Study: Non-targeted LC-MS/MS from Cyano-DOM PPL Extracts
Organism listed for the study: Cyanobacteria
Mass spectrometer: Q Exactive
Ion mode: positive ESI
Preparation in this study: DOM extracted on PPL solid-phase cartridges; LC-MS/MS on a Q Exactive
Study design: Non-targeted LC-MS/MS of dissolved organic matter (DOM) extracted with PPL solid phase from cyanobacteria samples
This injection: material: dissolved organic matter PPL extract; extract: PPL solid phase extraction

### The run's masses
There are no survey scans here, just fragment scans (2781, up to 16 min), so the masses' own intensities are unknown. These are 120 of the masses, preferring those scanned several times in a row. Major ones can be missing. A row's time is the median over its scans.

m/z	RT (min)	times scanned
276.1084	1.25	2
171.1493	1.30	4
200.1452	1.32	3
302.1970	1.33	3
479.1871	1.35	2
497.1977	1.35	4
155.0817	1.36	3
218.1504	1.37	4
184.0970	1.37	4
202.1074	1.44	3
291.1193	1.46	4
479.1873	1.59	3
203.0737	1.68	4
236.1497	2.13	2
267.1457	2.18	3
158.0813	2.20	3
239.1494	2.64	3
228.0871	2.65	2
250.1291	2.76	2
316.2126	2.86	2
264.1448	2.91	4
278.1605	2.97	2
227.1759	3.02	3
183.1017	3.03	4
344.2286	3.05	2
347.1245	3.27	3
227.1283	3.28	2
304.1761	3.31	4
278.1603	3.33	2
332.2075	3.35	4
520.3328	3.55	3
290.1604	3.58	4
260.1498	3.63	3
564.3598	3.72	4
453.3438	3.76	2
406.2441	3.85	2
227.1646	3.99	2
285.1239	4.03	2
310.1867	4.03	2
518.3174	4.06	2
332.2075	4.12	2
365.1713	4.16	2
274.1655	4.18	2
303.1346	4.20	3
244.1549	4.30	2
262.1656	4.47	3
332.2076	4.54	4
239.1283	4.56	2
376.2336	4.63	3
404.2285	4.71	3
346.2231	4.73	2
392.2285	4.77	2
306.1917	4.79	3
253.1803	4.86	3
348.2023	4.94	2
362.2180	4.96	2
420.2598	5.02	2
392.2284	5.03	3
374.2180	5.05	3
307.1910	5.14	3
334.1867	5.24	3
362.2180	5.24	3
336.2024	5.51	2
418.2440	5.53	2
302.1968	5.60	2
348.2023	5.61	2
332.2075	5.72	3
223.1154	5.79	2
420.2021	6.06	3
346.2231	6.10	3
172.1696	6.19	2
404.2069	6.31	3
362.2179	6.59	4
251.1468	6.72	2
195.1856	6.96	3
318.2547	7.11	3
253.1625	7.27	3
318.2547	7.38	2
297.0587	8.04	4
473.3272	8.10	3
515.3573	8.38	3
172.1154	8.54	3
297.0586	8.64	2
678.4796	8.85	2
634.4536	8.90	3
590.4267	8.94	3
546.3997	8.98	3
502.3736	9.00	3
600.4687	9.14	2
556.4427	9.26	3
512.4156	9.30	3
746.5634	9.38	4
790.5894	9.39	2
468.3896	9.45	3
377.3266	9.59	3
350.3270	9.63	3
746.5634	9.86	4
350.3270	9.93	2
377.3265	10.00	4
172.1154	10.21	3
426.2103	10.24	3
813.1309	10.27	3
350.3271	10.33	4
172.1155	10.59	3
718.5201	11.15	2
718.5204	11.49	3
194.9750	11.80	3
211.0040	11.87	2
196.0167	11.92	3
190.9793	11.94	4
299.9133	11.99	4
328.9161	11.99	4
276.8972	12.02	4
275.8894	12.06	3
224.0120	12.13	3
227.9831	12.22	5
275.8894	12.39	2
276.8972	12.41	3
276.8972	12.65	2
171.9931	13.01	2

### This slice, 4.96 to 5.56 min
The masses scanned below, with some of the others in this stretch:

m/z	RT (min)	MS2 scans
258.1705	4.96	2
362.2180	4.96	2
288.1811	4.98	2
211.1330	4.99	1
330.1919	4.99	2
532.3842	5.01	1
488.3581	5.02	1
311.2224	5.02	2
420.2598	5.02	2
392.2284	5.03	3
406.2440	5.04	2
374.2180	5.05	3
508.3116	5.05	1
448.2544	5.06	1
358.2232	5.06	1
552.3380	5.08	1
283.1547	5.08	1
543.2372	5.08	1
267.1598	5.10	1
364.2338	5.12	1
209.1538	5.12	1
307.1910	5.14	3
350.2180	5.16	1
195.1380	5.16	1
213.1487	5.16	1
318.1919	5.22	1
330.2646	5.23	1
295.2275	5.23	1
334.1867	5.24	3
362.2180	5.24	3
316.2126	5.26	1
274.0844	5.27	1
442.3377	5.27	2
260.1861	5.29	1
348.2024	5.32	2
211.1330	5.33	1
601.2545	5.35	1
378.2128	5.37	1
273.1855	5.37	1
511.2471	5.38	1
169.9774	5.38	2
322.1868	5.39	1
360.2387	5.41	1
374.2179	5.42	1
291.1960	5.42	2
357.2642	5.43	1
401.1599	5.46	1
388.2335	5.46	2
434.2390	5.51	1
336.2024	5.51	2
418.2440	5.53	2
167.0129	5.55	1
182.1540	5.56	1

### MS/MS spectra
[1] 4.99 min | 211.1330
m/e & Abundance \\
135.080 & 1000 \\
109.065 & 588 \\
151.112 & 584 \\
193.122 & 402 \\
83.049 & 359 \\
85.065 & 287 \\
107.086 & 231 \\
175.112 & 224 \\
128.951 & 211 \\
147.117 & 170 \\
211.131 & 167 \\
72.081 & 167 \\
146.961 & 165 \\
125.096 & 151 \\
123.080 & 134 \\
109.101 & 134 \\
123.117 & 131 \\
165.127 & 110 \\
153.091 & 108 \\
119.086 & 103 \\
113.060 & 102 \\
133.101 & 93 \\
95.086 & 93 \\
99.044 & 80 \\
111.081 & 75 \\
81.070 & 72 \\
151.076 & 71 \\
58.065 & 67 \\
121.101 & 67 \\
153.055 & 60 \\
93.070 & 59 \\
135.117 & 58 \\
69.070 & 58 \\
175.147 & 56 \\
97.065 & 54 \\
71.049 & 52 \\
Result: Ion C12H19O3+, likely [M+H]+ of C12H18O3; structure open.
Fragment ions: 211.131 = precursor | 193.122 = C12H17O2+ (loss of H2O) | 175.112 = C12H15O+ (loss of 2 H2O) | 165.127 = C11H17O+ (loss of CH2O2) | 153.091 = C9H13O2+ (loss of C3H6O) | 153.055 = C8H9O3+ (loss of C4H10) | 151.112 = C10H15O+ (loss of C2H4O2) | 151.076 = C9H11O2+ (loss of C3H8O) | 147.117 = C11H15+ (loss of CH2O2 + H2O) | 135.117 = C10H15+ (loss of C2H4O3) | 135.080 = C9H11O+ (loss of C3H8O2) | 133.101 = C10H13+ (loss of C2H6O3) | 125.096 = C8H13O+ (loss of C4H6O2) | 123.117 = C9H15+ (loss of C3H4O3) | 123.080 = C8H11O+ (loss of C4H8O2) | 121.101 = C9H13+ (loss of C3H6O3) | 119.086 = C9H11+ (loss of C3H8O3) | 113.060 = C6H9O2+ (loss of C6H10O) | 111.081 = C7H11O+ (loss of C5H8O2) | 109.101 = C8H13+ (loss of C4H6O3) | 109.065 = C7H9O+ (loss of C5H10O2) | 107.086 = C8H11+ (loss of C4H8O3) | 99.044 = C5H7O2+ (loss of C7H12O) | 97.065 = C6H9O+ (loss of C6H10O2) | 95.086 = C7H11+ (loss of C5H8O3) | 93.070 = C7H9+ (loss of C5H10O3) | 85.065 = C5H9O+ (loss of C7H10O2) | 83.049 = C5H7O+ (loss of C7H12O2) | 81.070 = C6H9+ (loss of C6H10O3) | 71.049 = C4H7O+ (loss of C8H12O2) | 69.070 = C5H9+ (loss of C7H10O3)

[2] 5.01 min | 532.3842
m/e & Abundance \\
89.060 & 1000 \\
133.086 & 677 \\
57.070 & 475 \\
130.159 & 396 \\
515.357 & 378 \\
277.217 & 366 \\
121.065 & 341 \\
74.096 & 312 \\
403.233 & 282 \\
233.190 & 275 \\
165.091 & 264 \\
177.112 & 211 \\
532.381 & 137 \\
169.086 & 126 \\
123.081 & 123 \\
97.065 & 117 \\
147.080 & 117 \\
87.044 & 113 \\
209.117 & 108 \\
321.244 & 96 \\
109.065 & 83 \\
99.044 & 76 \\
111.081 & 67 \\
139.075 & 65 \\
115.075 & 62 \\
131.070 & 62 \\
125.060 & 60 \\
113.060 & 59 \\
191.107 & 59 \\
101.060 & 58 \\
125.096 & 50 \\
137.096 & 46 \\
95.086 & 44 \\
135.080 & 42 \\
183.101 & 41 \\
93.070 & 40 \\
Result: Best ion formula, uncertain: C28H54NO8+.
Fragment ions: 532.381 = precursor | 515.357 = C28H51O8+ (loss of NH3) | 403.233 = C20H35O8+ (loss of C8H19N) | 277.217 = C18H29O2+ | 233.190 = C16H25O+ | 209.117 = C12H17O3+ | 191.107 = C12H15O2+ | 183.101 = C10H15O3+ | 169.086 = C9H13O3+ | 165.091 = C10H13O2+ | 147.080 = C10H11O+ | 139.075 = C8H11O2+ | 137.096 = C9H13O+ | 135.080 = C9H11O+ | 131.070 = C6H11O3+ | 125.096 = C8H13O+ | 125.060 = C7H9O2+ | 123.081 = C8H11O+ | 121.065 = C8H9O+ | 115.075 = C6H11O2+ | 113.060 = C6H9O2+ | 111.081 = C7H11O+ | 109.065 = C7H9O+ | 101.060 = C5H9O2+ | 99.044 = C5H7O2+ | 97.065 = C6H9O+ | 95.086 = C7H11+ | 87.044 = C4H7O2+ | 57.070 = C4H9+

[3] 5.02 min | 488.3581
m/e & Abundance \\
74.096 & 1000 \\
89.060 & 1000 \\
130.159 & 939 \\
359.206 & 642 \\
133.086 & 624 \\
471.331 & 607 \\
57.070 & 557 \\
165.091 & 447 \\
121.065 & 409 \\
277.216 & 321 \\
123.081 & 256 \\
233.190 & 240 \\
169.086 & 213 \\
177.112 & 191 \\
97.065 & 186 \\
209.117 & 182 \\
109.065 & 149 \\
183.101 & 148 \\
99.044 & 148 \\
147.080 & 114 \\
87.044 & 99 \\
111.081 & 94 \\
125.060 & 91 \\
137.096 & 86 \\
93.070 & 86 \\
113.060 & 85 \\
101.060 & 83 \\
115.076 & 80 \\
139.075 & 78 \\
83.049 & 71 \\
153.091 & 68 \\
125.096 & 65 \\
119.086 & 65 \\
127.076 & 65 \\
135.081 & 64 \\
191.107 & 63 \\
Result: Best ion formula, uncertain: C26H50NO7+.
Fragment ions: 471.331 = C26H47O7+ (loss of NH3) | 359.206 = C18H31O7+ (loss of C8H19N) | 233.190 = C16H25O+ | 209.117 = C12H17O3+ | 191.107 = C12H15O2+ | 183.101 = C10H15O3+ | 169.086 = C9H13O3+ | 165.091 = C10H13O2+ | 153.091 = C9H13O2+ | 147.080 = C10H11O+ | 139.075 = C8H11O2+ | 137.096 = C9H13O+ | 135.081 = C9H11O+ | 127.076 = C7H11O2+ | 125.096 = C8H13O+ | 125.060 = C7H9O2+ | 123.081 = C8H11O+ | 121.065 = C8H9O+ | 119.086 = C9H11+ | 115.076 = C6H11O2+ | 113.060 = C6H9O2+ | 111.081 = C7H11O+ | 109.065 = C7H9O+ | 101.060 = C5H9O2+ | 99.044 = C5H7O2+ | 97.065 = C6H9O+ | 93.070 = C7H9+ | 87.044 = C4H7O2+ | 83.049 = C5H7O+ | 57.070 = C4H9+

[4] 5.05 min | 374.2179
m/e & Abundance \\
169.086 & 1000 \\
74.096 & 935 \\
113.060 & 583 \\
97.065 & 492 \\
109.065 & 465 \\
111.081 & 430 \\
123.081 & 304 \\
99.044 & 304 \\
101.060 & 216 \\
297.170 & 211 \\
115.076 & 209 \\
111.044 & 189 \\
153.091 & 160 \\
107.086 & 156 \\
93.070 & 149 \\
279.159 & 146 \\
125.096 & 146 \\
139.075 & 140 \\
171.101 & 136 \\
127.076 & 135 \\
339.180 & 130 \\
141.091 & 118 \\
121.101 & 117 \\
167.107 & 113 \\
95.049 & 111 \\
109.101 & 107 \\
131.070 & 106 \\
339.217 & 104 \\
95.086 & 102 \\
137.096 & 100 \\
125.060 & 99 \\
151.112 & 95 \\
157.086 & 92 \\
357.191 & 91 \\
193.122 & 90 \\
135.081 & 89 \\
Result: Best ion formula, uncertain: C18H32NO7+.
Fragment ions: 357.191 = C18H29O7+ (loss of NH3) | 339.180 = C18H27O6+ (loss of H2O + NH3) | 297.170 = C16H25O5+ (loss of C2H7NO2) | 279.159 = C16H23O4+ | 193.122 = C12H17O2+ (loss of C6H15NO5) | 171.101 = C9H15O3+ | 169.086 = C9H13O3+ | 167.107 = C10H15O2+ | 157.086 = C8H13O3+ | 153.091 = C9H13O2+ | 151.112 = C10H15O+ | 141.091 = C8H13O2+ | 139.075 = C8H11O2+ | 137.096 = C9H13O+ | 135.081 = C9H11O+ | 131.070 = C6H11O3+ | 127.076 = C7H11O2+ | 125.096 = C8H13O+ | 125.060 = C7H9O2+ | 123.081 = C8H11O+ | 121.101 = C9H13+ | 115.076 = C6H11O2+ | 113.060 = C6H9O2+ | 111.081 = C7H11O+ | 111.044 = C6H7O2+ | 109.101 = C8H13+ | 109.065 = C7H9O+ | 107.086 = C8H11+ | 101.060 = C5H9O2+ | 99.044 = C5H7O2+ | 97.065 = C6H9O+ | 95.086 = C7H11+ | 95.049 = C6H7O+ | 93.070 = C7H9+

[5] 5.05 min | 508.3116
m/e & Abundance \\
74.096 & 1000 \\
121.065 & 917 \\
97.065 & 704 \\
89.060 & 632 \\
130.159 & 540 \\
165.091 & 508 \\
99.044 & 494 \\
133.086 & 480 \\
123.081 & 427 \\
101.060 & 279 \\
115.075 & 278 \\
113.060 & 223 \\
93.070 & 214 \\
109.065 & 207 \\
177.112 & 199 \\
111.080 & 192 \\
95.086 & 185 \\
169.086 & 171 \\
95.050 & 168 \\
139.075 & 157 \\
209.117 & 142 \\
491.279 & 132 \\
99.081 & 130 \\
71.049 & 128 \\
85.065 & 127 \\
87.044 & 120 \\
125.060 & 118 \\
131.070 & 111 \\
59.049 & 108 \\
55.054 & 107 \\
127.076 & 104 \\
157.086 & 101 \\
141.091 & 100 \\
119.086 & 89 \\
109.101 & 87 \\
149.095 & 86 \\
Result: Best ion formula, uncertain: C24H46NO10+.
Fragment ions: 209.117 = C12H17O3+ | 177.112 = C8H17O4+ | 169.086 = C9H13O3+ | 165.091 = C10H13O2+ | 157.086 = C8H13O3+ | 149.095 = C10H13O+ | 141.091 = C8H13O2+ | 139.075 = C8H11O2+ | 133.086 = C6H13O3+ | 131.070 = C6H11O3+ | 127.076 = C7H11O2+ | 125.060 = C7H9O2+ | 123.081 = C8H11O+ | 121.065 = C8H9O+ | 119.086 = C9H11+ | 115.075 = C6H11O2+ | 113.060 = C6H9O2+ | 111.080 = C7H11O+ | 109.101 = C8H13+ | 109.065 = C7H9O+ | 101.060 = C5H9O2+ | 99.081 = C6H11O+ | 99.044 = C5H7O2+ | 97.065 = C6H9O+ | 95.086 = C7H11+ | 95.050 = C6H7O+ | 93.070 = C7H9+ | 89.060 = C4H9O2+ | 87.044 = C4H7O2+ | 85.065 = C5H9O+ | 71.049 = C4H7O+ | 59.049 = C3H7O+ | 55.054 = C4H7+

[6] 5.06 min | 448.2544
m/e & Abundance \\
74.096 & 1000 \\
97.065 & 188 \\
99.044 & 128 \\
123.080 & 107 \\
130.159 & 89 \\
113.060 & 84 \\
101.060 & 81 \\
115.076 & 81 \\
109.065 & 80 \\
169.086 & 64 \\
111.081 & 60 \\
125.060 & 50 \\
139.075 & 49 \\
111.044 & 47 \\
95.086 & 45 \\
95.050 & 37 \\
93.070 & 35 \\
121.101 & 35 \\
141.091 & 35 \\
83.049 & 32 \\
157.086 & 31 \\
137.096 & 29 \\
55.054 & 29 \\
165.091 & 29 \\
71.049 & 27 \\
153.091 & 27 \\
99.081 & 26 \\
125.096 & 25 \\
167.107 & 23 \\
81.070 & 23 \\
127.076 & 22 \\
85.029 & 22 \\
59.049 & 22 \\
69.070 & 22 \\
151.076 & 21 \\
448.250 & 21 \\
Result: Best ion formula, uncertain: C21H38NO9+. Another ion of the same compound would help confirm this.
Fragment ions: 448.250 = precursor | 169.086 = C9H13O3+ | 139.075 = C8H11O2+ | 130.159 = C8H20N+ | 125.060 = C7H9O2+ | 123.080 = C8H11O+ | 115.076 = C6H11O2+ | 113.060 = C6H9O2+ | 111.081 = C7H11O+ | 111.044 = C6H7O2+ | 109.065 = C7H9O+ | 101.060 = C5H9O2+ | 99.044 = C5H7O2+ | 97.065 = C6H9O+ | 95.086 = C7H11+ | 74.096 = C4H12N+

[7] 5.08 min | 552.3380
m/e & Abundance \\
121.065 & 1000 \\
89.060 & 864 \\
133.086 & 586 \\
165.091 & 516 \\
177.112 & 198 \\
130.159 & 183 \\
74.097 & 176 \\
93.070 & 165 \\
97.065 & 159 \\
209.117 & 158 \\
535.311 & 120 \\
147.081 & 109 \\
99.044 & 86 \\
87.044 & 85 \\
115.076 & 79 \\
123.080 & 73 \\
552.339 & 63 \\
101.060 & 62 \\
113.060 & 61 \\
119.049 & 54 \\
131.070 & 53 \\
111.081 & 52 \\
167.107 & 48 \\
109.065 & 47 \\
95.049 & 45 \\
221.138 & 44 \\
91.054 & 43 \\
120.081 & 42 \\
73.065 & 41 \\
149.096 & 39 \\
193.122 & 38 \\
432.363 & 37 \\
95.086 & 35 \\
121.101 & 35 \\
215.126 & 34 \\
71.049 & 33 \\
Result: Likely OCCOCCOCCOCCOCCOCCOCCOCCOCCOCCOc1ccccc1 (C26H46O11, [M+NH4]+). Likely class: Phenol ethers.
Candidates for C26H46O11 [M+NH4]+, with the chance of each: OCCOCCOCCOCCOCCOCCOCCOCCOCCOCCOc1ccccc1, p=0.72 | something else, p=0.28
Fragment ions: 552.339 = precursor | 535.311 = C26H47O11+ (loss of NH3) | 221.138 = C10H21O5+ | 209.117 = C12H17O3+ | 177.112 = C8H17O4+ | 167.107 = C10H15O2+ | 165.091 = C10H13O2+ | 147.081 = C10H11O+ | 133.086 = C6H13O3+ | 131.070 = C6H11O3+ | 123.080 = C8H11O+ | 121.065 = C8H9O+ | 119.049 = C8H7O+ | 115.076 = C6H11O2+ | 113.060 = C6H9O2+ | 111.081 = C7H11O+ | 109.065 = C7H9O+ | 101.060 = C5H9O2+ | 99.044 = C5H7O2+ | 97.065 = C6H9O+ | 95.049 = C6H7O+ | 93.070 = C7H9+ | 91.054 = C7H7+ | 89.060 = C4H9O2+ | 87.044 = C4H7O2+ | 73.065 = C4H9O+

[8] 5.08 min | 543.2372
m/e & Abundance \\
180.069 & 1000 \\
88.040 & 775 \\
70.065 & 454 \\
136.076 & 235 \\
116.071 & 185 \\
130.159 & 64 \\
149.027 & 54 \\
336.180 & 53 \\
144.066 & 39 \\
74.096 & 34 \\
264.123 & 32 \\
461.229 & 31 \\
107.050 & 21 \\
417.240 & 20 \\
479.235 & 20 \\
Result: Low-mass fragments fit 130.159 C8H20N+, 116.071 C5H10NO2+, 88.040 C3H6NO2+, 70.065 C4H8N+. Commonly read as 70.065 (proline immonium), though other structures fit. Formula candidates: C25H39N2O9S+, score 0.22.

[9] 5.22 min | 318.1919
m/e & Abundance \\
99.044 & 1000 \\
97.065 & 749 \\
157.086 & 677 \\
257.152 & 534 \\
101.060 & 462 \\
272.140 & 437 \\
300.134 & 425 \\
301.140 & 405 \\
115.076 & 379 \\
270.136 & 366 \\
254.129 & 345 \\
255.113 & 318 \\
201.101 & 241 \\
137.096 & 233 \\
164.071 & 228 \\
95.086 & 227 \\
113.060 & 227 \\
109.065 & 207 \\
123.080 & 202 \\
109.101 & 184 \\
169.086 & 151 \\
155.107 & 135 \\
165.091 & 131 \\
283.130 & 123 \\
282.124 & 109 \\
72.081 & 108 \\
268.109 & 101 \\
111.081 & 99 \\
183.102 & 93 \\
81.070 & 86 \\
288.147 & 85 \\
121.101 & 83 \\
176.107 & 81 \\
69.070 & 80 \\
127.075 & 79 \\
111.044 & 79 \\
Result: Composition C15H28NO6+; not identified further. This scan alone may not settle the call.
Fragment ions: 183.102 = C10H15O3+ (loss of C5H13NO3) | 169.086 = C9H13O3+ (loss of C6H15NO3) | 165.091 = C10H13O2+ | 164.071 = C9H10NO2+ | 157.086 = C8H13O3+ (loss of C7H15NO3) | 155.107 = C9H15O2+ (loss of C6H13NO4) | 137.096 = C9H13O+ (loss of C6H15NO5) | 127.075 = C7H11O2+ (loss of C8H17NO4) | 123.080 = C8H11O+ (loss of C7H17NO5) | 121.101 = C9H13+ (loss of C6H15NO6) | 115.076 = C6H11O2+ | 113.060 = C6H9O2+ | 111.081 = C7H11O+ | 111.044 = C6H7O2+ | 109.101 = C8H13+ | 109.065 = C7H9O+ | 101.060 = C5H9O2+ | 99.044 = C5H7O2+ | 97.065 = C6H9O+ | 95.086 = C7H11+ | 81.070 = C6H9+ | 69.070 = C5H9+

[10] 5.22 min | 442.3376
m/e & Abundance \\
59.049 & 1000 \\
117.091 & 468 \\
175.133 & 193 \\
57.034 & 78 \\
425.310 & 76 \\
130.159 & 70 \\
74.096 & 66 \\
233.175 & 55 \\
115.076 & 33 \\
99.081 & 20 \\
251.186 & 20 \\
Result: Likely PPG (7), CC(O)COC(C)COC(C)COC(C)COC(C)COC(C)COC(C)CO (C21H44O8, [M+NH4]+).
Candidates for C21H44O8 [M+NH4]+, with the chance of each: PPG (7), CC(O)COC(C)COC(C)COC(C)COC(C)COC(C)COC(C)CO, p=0.86 | CC(O)COCC(C)OCC(C)OCC(C)OCC(C)OCC(C)OCC(C)O, p=0.03 | something else, p=0.11
Fragment ions: 425.310 = C21H45O8+ (loss of NH3) | 233.175 = C12H25O4+ | 175.133 = C9H19O3+ | 117.091 = C6H13O2+ | 59.049 = C3H7O+ | 57.034 = C3H5O+

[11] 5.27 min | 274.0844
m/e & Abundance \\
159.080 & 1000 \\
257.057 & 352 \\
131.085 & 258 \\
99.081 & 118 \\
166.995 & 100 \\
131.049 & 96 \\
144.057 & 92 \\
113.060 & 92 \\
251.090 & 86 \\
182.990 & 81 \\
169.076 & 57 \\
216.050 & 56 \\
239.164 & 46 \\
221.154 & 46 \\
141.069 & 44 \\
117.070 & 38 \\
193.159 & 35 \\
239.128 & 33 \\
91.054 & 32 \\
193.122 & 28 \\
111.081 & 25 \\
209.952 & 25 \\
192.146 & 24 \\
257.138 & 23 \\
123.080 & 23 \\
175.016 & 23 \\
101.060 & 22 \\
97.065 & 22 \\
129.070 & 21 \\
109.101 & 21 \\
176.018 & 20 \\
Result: Best ion formula, uncertain: C11H17NO5P+.
Fragment ions: 257.057 = C11H14O5P+ (loss of NH3) | 141.069 = C11H9+ | 131.085 = C10H11+ (loss of CH6NO5P) | 131.049 = C9H7O+ | 113.060 = C6H9O2+ (loss of C5H8NO3P) | 99.081 = C6H11O+ (loss of C5H6NO4P)

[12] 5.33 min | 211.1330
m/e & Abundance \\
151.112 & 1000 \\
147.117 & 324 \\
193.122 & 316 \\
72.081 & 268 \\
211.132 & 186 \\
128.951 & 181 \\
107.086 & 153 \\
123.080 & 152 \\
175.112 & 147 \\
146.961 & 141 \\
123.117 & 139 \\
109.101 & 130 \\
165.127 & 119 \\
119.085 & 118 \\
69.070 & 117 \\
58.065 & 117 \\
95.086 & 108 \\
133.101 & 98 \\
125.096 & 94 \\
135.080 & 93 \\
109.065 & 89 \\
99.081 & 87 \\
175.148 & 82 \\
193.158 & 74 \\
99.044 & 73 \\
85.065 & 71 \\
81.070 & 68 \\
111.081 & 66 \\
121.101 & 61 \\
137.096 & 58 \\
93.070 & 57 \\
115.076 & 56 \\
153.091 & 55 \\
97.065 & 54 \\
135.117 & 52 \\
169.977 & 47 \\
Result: Ion C12H19O3+, likely [M+H]+ of C12H18O3; structure open.
Fragment ions: 211.132 = precursor | 193.122 = C12H17O2+ (loss of H2O) | 175.112 = C12H15O+ (loss of 2 H2O) | 165.127 = C11H17O+ (loss of CH2O2) | 153.091 = C9H13O2+ (loss of C3H6O) | 151.112 = C10H15O+ (loss of C2H4O2) | 147.117 = C11H15+ (loss of CH2O2 + H2O) | 137.096 = C9H13O+ (loss of C3H6O2) | 135.117 = C10H15+ (loss of C2H4O3) | 135.080 = C9H11O+ (loss of C3H8O2) | 133.101 = C10H13+ (loss of C2H6O3) | 125.096 = C8H13O+ (loss of C4H6O2) | 123.117 = C9H15+ (loss of C3H4O3) | 123.080 = C8H11O+ (loss of C4H8O2) | 121.101 = C9H13+ (loss of C3H6O3) | 119.085 = C9H11+ (loss of C3H8O3) | 115.076 = C6H11O2+ (loss of C6H8O) | 111.081 = C7H11O+ (loss of C5H8O2) | 109.101 = C8H13+ (loss of C4H6O3) | 109.065 = C7H9O+ (loss of C5H10O2) | 107.086 = C8H11+ (loss of C4H8O3) | 99.081 = C6H11O+ (loss of C6H8O2) | 99.044 = C5H7O2+ (loss of C7H12O) | 97.065 = C6H9O+ (loss of C6H10O2) | 95.086 = C7H11+ (loss of C5H8O3) | 93.070 = C7H9+ (loss of C5H10O3) | 85.065 = C5H9O+ (loss of C7H10O2) | 81.070 = C6H9+ (loss of C6H10O3) | 69.070 = C5H9+ (loss of C7H10O3)

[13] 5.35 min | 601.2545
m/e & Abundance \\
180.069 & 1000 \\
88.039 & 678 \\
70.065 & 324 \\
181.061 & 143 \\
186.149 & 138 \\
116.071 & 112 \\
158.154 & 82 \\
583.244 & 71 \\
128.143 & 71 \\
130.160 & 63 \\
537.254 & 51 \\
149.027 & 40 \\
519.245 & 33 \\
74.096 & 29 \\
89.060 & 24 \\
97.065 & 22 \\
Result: Best ion formula, uncertain: C26H41N4O10S+.
Fragment ions: 583.244 = C26H39N4O9S+ (loss of H2O) | 537.254 = C25H37N4O9+ (loss of CH4OS) | 186.149 = C10H20NO2+ | 181.061 = C8H9N2O3+ | 180.069 = C6H14NO3S+ | 158.154 = C9H20NO+ | 149.027 = C5H9O3S+ | 130.160 = C8H20N+ | 128.143 = C8H18N+ | 116.071 = C5H10NO2+ | 88.039 = C3H6NO2+ | 70.065 = C4H8N+

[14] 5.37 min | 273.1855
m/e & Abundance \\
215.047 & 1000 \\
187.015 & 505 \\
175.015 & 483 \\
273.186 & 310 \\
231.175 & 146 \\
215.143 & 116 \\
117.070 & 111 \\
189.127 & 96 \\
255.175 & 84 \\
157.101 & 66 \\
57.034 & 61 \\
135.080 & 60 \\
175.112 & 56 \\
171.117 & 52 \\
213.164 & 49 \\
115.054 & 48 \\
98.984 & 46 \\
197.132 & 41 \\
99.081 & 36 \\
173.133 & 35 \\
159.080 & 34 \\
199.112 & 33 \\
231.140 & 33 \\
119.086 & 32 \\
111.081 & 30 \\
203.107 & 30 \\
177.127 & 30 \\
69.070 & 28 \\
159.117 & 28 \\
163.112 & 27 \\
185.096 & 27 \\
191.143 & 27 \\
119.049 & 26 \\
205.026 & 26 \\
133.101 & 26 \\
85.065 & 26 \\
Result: Composition C18H25O2+; not identified further. Some main peaks are unassigned, so the spectrum may be mixed.

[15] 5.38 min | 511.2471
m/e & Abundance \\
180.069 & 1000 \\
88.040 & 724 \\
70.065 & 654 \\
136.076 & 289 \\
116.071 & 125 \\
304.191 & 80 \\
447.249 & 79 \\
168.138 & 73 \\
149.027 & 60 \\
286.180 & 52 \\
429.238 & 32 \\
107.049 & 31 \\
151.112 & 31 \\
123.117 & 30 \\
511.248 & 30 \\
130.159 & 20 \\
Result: Low-mass fragments fit 116.071 C5H10NO2+, 88.040 C3H6NO2+, 70.065 C4H8N+. Commonly read as 70.065 (proline immonium), though other structures fit. Formula candidates: C25H39N2O7S+, score 0.27; C28H35N2O7+, score 0.08.

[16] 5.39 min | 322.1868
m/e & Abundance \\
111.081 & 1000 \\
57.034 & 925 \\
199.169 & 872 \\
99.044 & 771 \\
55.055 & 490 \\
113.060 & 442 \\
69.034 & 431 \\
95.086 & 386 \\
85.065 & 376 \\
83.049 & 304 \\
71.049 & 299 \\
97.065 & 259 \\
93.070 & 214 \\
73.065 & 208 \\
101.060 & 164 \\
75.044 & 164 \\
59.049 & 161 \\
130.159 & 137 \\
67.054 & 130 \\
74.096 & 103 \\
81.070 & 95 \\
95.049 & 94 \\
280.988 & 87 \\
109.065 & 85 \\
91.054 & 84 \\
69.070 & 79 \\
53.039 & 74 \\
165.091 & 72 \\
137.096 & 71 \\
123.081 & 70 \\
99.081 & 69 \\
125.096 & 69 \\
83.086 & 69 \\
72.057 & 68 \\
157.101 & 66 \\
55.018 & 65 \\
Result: Ion C14H28NO7+, likely [M+NH4]+ of C14H24O7; structure open.
Fragment ions: 199.169 = C12H23O2+ (loss of C2H5NO5) | 165.091 = C10H13O2+ | 157.101 = C12H13+ | 137.096 = C9H13O+ | 125.096 = C8H13O+ (loss of C6H15NO6) | 123.081 = C8H11O+ | 113.060 = C6H9O2+ | 111.081 = C7H11O+ | 109.065 = C7H9O+ | 101.060 = C5H9O2+ | 99.081 = C6H11O+ | 99.044 = C5H7O2+ | 97.065 = C6H9O+ | 95.086 = C7H11+ | 95.049 = C6H7O+ | 93.070 = C7H9+ | 91.054 = C7H7+ | 85.065 = C5H9O+ | 83.086 = C6H11+ | 83.049 = C5H7O+ | 81.070 = C6H9+ | 75.044 = C3H7O2+ | 73.065 = C4H9O+ | 71.049 = C4H7O+ | 69.070 = C5H9+ | 69.034 = C4H5O+ | 67.054 = C5H7+ | 59.049 = C3H7O+ | 57.034 = C3H5O+ | 55.055 = C4H7+ | 55.018 = C3H3O+ | 53.039 = C4H5+

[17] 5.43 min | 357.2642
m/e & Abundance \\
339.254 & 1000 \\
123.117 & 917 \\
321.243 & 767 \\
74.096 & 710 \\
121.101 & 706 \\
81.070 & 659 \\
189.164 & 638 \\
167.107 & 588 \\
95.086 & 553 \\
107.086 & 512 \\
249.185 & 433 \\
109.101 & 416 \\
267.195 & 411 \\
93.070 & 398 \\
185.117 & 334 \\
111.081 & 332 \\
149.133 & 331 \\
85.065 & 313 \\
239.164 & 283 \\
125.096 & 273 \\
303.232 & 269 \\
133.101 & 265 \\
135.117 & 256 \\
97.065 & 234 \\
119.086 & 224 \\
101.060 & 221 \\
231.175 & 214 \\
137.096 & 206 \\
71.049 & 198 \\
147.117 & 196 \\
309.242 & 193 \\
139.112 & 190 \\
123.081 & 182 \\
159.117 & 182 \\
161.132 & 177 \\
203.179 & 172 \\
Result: Ion C20H37O5+, likely [M+H]+ of C20H36O5; structure open.
Fragment ions: 339.254 = C20H35O4+ (loss of H2O) | 321.243 = C20H33O3+ (loss of 2 H2O) | 309.242 = C19H33O3+ (loss of CH4O2) | 303.232 = C20H31O2+ (loss of 3 H2O) | 267.195 = C16H27O3+ (loss of C4H10O2) | 239.164 = C14H23O3+ (loss of C6H14O2) | 189.164 = C14H21+ | 185.117 = C10H17O3+ (loss of C10H20O2) | 167.107 = C10H15O2+ (loss of C10H22O3) | 161.132 = C12H17+ | 159.117 = C12H15+ | 149.133 = C11H17+ | 147.117 = C11H15+ | 139.112 = C9H15O+ | 137.096 = C9H13O+ | 135.117 = C10H15+ | 133.101 = C10H13+ | 125.096 = C8H13O+ | 123.117 = C9H15+ | 123.081 = C8H11O+ | 121.101 = C9H13+ | 119.086 = C9H11+ | 111.081 = C7H11O+ | 109.101 = C8H13+ | 107.086 = C8H11+ | 101.060 = C5H9O2+ | 97.065 = C6H9O+ | 95.086 = C7H11+ | 93.070 = C7H9+ | 85.065 = C5H9O+ | 81.070 = C6H9+ | 71.049 = C4H7O+

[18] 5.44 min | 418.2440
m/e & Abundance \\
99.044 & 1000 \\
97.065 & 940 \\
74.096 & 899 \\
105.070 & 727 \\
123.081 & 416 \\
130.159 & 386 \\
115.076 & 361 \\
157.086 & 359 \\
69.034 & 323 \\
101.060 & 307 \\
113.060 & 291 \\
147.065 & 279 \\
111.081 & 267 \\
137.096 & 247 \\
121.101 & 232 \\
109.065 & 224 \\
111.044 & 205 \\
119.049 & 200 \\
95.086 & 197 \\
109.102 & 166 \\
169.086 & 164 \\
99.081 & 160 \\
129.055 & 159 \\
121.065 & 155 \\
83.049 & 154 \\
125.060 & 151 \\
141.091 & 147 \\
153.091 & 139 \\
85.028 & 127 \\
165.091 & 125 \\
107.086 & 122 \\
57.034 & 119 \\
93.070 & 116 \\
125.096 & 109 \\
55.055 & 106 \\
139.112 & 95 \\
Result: Best ion formula, uncertain: C20H36NO8+.
Fragment ions: 169.086 = C9H13O3+ | 165.091 = C10H13O2+ | 157.086 = C8H13O3+ | 153.091 = C9H13O2+ | 147.065 = C6H11O4+ | 141.091 = C8H13O2+ | 139.112 = C9H15O+ | 137.096 = C9H13O+ | 129.055 = C6H9O3+ | 125.096 = C8H13O+ | 125.060 = C7H9O2+ | 123.081 = C8H11O+ | 121.101 = C9H13+ | 121.065 = C8H9O+ | 119.049 = C8H7O+ | 115.076 = C6H11O2+ | 113.060 = C6H9O2+ | 111.081 = C7H11O+ | 111.044 = C6H7O2+ | 109.102 = C8H13+ | 109.065 = C7H9O+ | 107.086 = C8H11+ | 105.070 = C8H9+ | 101.060 = C5H9O2+ | 99.081 = C6H11O+ | 99.044 = C5H7O2+ | 97.065 = C6H9O+ | 95.086 = C7H11+ | 93.070 = C7H9+ | 85.028 = C4H5O2+ | 83.049 = C5H7O+ | 69.034 = C4H5O+ | 57.034 = C3H5O+ | 55.055 = C4H7+

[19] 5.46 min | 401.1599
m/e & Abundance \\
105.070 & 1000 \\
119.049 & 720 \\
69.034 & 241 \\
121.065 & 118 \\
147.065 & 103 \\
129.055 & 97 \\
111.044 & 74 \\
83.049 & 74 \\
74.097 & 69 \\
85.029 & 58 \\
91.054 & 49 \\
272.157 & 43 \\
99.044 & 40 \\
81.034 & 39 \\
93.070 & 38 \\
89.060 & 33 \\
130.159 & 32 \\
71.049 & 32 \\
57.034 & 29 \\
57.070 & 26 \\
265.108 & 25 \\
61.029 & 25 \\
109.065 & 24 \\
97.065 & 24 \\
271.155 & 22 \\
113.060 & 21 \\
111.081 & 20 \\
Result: Ion C22H25O7+, likely [M+H]+ of C22H24O7; structure open.
Candidates for C22H24O7 [M+H]+, with the chance of each: Cc1ccc(C(=O)OC2OC3COC(c4ccc(C)cc4)OC3C(O)C2O)cc1, p=0.07 | Cc1ccc(C2OC3COC(c4ccc(C=O)cc4)OC3C(C(O)CO)O2)cc1 (in silico), p=0.06 | something else, p=0.87
Fragment ions: 147.065 = C6H11O4+ | 129.055 = C6H9O3+ | 121.065 = C8H9O+ | 119.049 = C8H7O+ | 111.044 = C6H7O2+ | 105.070 = C8H9+ | 91.054 = C7H7+ | 85.029 = C4H5O2+ | 83.049 = C5H7O+ | 69.034 = C4H5O+

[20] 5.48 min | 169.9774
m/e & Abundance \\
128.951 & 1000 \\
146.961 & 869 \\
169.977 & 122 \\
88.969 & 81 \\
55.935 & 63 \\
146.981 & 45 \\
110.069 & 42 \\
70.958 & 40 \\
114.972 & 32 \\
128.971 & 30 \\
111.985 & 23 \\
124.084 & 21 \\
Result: Likely inorganic or metal-containing ion.

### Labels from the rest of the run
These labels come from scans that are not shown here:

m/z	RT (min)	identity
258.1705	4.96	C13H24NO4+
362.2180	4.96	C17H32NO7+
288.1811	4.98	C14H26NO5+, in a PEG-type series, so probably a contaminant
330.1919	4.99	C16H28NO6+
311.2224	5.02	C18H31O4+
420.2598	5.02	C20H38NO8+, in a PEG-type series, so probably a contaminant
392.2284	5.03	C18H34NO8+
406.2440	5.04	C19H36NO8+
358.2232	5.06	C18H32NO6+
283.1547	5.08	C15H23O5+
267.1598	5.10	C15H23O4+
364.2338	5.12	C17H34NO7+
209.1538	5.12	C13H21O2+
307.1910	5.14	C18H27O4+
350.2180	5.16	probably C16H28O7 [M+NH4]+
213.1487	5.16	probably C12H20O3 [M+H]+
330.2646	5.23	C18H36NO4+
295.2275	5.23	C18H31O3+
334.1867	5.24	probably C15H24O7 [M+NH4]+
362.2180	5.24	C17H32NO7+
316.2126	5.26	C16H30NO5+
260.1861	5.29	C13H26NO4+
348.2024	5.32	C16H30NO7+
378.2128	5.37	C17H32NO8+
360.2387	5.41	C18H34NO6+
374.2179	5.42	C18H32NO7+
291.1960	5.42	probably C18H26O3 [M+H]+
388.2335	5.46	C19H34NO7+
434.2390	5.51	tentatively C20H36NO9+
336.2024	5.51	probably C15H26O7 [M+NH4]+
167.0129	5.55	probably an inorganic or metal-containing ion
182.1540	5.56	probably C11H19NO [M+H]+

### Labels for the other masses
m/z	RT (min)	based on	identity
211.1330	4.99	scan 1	probably C12H18O3 [M+H]+
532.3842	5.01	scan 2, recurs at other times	tentatively C28H54NO8+ (perhaps background, or a peak's tail)
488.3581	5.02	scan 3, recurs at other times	tentatively C26H50NO7+ (perhaps background, or a peak's tail)
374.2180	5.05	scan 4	tentatively C18H32NO7+
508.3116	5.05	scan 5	tentatively C24H46NO10+
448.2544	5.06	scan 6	tentatively C21H38NO9+, in a PEG-type series, so probably a contaminant
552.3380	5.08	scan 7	likely OCCOCCOCCOCCOCCOCCOCCOCCOCCOCCOc1ccccc1, C26H46O11 [M+NH4]+, usually a lab contaminant
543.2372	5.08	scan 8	unassigned
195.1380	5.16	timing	probably [M+H-H2O]+ of the molecule that gives 213.1487 (C12H20O3)
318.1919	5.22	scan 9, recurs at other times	probably C15H28NO6+ (perhaps background, or a peak's tail)
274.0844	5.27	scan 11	tentatively C11H17NO5P+
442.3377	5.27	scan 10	likely PPG (7), C21H44O8 [M+NH4]+, usually a lab contaminant
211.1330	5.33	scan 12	probably C12H18O3 [M+H]+
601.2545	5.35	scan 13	tentatively C26H41N4O10S+
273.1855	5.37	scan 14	probably C18H25O2+ (the spectrum may be mixed)
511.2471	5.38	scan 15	unassigned
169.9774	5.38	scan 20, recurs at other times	probably an inorganic or metal-containing ion (perhaps background, or a peak's tail)
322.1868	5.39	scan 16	probably C14H24O7 [M+NH4]+
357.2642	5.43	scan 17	probably C20H36O5 [M+H]+
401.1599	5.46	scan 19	probably C22H24O7 [M+H]+
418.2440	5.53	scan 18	tentatively C20H36NO8+

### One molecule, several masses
- At 5.16 min, 2 masses probably come from one molecule, C12H20O3: 213.1487 [M+H]+ and 195.1380 [M+H-H2O]+.